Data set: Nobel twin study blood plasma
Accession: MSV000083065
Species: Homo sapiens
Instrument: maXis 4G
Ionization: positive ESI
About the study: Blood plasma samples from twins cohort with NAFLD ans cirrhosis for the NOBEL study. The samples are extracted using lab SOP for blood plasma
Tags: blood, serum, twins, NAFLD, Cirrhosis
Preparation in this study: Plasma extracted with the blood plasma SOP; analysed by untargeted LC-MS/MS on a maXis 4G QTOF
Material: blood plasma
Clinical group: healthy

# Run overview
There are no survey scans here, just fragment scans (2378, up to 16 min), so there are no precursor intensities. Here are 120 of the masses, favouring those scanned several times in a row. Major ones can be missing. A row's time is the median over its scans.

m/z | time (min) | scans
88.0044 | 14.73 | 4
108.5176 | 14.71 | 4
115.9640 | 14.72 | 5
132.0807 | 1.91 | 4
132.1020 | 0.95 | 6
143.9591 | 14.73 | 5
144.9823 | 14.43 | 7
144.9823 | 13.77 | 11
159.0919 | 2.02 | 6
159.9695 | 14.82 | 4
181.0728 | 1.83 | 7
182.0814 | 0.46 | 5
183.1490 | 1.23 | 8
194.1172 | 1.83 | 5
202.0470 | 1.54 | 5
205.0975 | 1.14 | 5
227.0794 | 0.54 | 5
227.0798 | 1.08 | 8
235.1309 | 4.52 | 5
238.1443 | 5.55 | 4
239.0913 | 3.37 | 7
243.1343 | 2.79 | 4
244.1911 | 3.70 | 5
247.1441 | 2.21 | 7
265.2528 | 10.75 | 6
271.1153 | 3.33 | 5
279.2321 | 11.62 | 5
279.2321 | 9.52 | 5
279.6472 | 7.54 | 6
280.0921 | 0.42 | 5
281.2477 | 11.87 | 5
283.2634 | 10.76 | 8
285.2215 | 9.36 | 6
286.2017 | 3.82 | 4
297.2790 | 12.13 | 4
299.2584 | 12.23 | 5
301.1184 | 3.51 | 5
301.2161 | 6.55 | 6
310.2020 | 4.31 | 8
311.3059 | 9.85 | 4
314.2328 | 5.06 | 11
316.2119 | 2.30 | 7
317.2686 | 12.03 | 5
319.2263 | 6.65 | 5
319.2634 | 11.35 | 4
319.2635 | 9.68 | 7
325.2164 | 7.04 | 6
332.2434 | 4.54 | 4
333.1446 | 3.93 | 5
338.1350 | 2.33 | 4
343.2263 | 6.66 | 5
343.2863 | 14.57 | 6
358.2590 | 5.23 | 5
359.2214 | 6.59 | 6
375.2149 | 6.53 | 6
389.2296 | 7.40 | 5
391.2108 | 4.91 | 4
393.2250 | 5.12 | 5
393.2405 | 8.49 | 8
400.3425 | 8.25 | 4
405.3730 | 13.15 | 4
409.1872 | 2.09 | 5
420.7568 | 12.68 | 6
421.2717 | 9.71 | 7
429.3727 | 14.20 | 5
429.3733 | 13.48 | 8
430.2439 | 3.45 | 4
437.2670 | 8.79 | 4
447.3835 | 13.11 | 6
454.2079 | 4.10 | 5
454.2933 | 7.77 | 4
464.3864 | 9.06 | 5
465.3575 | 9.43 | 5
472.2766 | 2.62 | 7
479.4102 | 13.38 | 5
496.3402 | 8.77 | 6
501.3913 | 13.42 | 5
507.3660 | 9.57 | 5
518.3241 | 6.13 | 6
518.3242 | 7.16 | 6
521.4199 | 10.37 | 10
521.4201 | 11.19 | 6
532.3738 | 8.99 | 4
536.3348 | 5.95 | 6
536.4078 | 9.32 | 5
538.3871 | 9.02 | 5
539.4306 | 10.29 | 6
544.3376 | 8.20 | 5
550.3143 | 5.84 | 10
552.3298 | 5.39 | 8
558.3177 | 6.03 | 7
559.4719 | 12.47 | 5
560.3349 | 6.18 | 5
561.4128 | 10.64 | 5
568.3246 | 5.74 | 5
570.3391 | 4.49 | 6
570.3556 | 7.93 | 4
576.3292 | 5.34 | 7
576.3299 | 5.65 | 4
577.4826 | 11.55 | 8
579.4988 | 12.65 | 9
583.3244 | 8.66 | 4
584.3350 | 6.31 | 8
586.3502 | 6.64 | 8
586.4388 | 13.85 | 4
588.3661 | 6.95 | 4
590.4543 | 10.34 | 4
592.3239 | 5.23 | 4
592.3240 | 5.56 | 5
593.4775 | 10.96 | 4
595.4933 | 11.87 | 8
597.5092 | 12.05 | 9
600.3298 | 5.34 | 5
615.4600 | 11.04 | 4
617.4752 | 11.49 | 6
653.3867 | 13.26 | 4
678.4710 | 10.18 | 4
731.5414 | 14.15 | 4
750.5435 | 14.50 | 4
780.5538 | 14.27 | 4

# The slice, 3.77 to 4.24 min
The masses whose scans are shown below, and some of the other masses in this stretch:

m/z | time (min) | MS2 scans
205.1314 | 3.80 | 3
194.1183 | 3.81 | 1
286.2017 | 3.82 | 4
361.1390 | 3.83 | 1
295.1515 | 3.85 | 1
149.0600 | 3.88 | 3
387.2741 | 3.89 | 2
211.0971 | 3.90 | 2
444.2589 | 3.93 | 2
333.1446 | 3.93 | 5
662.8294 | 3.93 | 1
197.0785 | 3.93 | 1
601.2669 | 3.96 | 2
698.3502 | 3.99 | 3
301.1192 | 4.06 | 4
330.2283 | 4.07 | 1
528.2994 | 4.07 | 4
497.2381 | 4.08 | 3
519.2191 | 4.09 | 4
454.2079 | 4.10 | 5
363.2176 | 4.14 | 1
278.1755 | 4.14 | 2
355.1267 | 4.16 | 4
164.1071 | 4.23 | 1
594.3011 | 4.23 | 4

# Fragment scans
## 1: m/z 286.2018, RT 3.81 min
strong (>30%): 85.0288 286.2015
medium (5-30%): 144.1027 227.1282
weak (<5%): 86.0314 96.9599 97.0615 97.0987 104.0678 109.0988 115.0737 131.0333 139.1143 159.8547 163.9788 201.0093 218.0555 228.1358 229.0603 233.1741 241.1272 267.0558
[M+H]+ of CAR 8:1, C15H27NO4 (rule-based lipid annotation).
Peaks: 85.0288 C4H5O2+; 144.1027 C7H14NO2+; 227.1282 C12H19O4+; 286.2015 C15H28NO4+ precursor

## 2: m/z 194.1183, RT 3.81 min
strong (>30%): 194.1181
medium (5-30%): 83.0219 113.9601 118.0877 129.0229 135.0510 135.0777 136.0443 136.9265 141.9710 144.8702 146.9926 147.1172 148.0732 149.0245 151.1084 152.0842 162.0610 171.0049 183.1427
Best ion formula, uncertain: C11H16NO2+. This scan alone may not settle the call.

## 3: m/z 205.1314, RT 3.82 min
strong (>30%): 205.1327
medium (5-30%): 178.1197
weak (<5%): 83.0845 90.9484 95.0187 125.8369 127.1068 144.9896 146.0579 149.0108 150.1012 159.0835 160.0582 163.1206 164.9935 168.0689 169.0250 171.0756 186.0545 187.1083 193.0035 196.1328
The ion is C10H18N2NaO+. This scan alone may not settle the call. Confidence 0.92.
Peaks: 146.0579 C7H9NNaO+; 163.1206 C8H16N2Na+; 178.1197 C9H17NNaO+; 205.1327 C10H18N2NaO+ precursor

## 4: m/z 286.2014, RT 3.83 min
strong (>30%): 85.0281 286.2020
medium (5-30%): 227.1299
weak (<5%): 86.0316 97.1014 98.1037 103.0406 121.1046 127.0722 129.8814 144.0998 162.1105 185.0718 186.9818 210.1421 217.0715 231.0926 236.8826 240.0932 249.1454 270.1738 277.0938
The ion is C15H28NO4+. This scan alone may not settle the call. Confidence 0.98.
Peaks: 85.0281 C4H5O2+; 97.1014 C7H13+; 286.2020 C15H28NO4+ precursor

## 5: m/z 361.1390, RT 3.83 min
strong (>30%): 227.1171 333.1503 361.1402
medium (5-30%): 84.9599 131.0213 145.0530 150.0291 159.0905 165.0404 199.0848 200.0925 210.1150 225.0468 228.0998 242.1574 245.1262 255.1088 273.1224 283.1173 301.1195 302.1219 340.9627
Best ion formula, uncertain: C18H21N2O6+. This scan alone may not settle the call.

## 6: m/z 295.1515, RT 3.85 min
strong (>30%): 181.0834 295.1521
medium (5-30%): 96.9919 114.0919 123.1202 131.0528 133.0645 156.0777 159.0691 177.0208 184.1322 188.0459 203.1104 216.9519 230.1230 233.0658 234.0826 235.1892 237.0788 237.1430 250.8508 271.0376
Small ions: 114.0919 C6H12NO+.

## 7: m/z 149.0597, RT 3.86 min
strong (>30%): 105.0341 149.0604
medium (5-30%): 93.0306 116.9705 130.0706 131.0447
Ion C9H9O2+, likely [M+H]+ of C9H8O2; structure open. Confidence 0.98.
Chance of each structure for C9H8O2 [M+H]+: 47% Cinnamic acid, O=C(O)C=Cc1ccccc1; 8% Vinyl benzoate, C=COC(=O)c1ccccc1; 45% none of these
Peaks: 105.0341 C7H5O+; 149.0604 C9H9O2+ precursor

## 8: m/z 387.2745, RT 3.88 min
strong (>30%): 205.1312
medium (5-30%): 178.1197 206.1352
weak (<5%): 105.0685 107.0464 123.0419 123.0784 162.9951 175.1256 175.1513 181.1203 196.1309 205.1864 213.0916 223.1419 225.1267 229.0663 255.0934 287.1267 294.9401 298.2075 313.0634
The ion is C20H36N4NaO2+. Confidence 0.98.
Peaks: 123.0784 C6H12NaO+; 178.1197 C9H17NNaO+; 196.1309 C9H19NNaO2+; 205.1312 C10H18N2NaO+

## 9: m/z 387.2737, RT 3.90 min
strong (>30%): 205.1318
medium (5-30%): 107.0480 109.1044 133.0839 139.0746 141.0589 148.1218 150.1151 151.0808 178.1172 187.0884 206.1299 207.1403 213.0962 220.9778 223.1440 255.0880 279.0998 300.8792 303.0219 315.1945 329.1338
The ion is C20H36N4NaO2+. This scan alone may not settle the call. Confidence 0.96.
Peaks: 139.0746 C8H11O2+; 205.1318 C10H18N2NaO+; 223.1440 C12H19N2O2+

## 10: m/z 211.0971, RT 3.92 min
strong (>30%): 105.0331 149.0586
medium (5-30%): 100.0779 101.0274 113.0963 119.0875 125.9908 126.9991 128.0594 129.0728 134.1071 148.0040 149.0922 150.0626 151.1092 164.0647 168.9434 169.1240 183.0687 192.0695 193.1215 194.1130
The ion is C11H15O4+. This scan alone may not settle the call.

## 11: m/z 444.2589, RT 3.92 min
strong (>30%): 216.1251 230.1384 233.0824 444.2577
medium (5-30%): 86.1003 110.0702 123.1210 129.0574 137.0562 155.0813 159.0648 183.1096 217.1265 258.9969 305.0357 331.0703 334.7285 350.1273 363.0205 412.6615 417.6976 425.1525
Small ions: 155.0813 C7H11N2O2+.

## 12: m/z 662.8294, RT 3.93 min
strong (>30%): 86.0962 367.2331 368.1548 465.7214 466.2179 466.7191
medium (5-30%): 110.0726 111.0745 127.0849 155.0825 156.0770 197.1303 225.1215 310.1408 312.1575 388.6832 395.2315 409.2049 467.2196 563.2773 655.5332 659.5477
Small ions: 156.0770 C6H10N3O2+, 86.0962 C5H12N+.

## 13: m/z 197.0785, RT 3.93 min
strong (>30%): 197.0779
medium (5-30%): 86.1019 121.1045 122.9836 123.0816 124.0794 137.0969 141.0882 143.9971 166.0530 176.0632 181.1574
Best ion formula, uncertain: C8H14NaO4+. This spectrum alone may not be enough to confirm it.

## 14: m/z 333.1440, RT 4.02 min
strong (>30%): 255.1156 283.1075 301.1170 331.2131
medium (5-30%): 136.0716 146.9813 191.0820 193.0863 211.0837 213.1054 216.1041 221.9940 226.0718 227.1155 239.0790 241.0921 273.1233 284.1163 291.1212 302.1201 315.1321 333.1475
Best ion formula, uncertain: C17H21N2O5+. This scan alone may not settle the call.

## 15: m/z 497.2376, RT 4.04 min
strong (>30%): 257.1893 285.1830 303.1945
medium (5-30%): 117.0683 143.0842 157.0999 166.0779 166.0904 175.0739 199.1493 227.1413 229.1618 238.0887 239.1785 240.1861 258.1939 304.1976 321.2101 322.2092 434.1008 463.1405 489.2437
The ion is C25H37O10+. This scan alone may not settle the call.

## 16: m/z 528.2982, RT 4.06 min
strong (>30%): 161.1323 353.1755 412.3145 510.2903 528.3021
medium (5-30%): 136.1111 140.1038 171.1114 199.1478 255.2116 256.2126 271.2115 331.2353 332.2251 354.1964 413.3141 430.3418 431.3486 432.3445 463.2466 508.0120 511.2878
Best ion formula, uncertain: C27H46NO7S+. This scan alone may not settle the call.

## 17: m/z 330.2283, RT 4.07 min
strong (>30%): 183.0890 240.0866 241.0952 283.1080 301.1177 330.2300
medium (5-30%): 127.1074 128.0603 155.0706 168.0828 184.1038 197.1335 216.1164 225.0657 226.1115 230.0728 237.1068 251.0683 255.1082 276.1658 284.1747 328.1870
Best ion formula, uncertain: C17H32NO5+. This scan alone may not settle the call. Much of the strong signal is not assigned to this ion.

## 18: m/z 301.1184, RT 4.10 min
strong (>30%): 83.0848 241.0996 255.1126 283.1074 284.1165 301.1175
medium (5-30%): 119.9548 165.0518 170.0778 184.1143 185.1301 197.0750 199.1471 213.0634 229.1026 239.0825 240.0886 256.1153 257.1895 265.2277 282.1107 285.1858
Ion C16H17N2O4+, likely [M+H]+ of C16H16N2O4; structure open. Much of the strong signal is not assigned to this ion.

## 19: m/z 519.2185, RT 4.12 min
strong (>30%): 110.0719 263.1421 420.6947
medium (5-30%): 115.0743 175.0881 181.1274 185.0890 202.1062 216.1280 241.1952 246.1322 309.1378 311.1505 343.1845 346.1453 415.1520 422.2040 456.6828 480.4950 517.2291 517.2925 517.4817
Best ion formula, uncertain: C25H36NaO10+. This scan alone may not settle the call. Much of the strong signal is not assigned to this ion.

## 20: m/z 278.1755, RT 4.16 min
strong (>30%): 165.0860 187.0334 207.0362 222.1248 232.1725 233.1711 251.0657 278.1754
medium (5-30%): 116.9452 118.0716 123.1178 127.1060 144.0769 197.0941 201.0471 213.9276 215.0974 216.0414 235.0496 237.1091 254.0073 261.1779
Best ion formula, uncertain: C16H24NO3+.

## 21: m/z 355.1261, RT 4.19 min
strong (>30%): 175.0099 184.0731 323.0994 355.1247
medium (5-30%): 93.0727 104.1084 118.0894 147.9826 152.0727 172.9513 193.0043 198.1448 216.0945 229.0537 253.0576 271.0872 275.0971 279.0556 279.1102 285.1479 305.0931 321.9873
Mass differences fit CH4O to 323.0994.

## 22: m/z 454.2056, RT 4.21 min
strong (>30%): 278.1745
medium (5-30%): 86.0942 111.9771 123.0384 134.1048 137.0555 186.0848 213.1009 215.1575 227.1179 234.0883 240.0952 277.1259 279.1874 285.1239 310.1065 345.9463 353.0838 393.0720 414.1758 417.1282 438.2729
Best ion formula, uncertain: C22H32NO9+. This scan alone may not settle the call. Confidence 0.72.
Peaks: 278.1745 C16H24NO3+; 414.1758 C19H28NO9+

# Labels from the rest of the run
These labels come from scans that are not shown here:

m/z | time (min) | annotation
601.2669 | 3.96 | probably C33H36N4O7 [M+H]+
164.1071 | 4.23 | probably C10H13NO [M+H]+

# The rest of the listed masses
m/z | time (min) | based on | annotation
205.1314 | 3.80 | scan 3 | probably C10H18N2NaO+
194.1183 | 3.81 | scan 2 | tentatively C11H16NO2+
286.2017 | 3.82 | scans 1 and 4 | CAR 8:1, C15H27NO4 [M+H]+
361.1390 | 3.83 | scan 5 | tentatively C18H21N2O6+
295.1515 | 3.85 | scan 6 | no label
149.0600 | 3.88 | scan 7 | probably C9H8O2 [M+H]+
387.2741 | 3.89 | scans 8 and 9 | C20H36N4NaO2+
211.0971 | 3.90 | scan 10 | probably C11H15O4+
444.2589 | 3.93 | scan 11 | no label
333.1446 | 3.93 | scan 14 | tentatively C17H21N2O5+
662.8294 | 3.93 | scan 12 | no label
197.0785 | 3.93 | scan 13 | tentatively C8H14NaO4+
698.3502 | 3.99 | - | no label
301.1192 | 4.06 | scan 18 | probably C16H16N2O4 [M+H]+ (the spectrum may be mixed)
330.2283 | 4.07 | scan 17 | tentatively C17H32NO5+ (the spectrum may be mixed)
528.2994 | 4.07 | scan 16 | tentatively C27H46NO7S+
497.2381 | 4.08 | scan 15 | probably C25H37O10+
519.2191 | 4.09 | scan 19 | tentatively C25H36NaO10+ (the spectrum may be mixed)
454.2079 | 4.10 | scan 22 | tentatively C22H32NO9+
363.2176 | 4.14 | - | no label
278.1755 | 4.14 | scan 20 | tentatively C16H24NO3+
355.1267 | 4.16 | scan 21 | no label
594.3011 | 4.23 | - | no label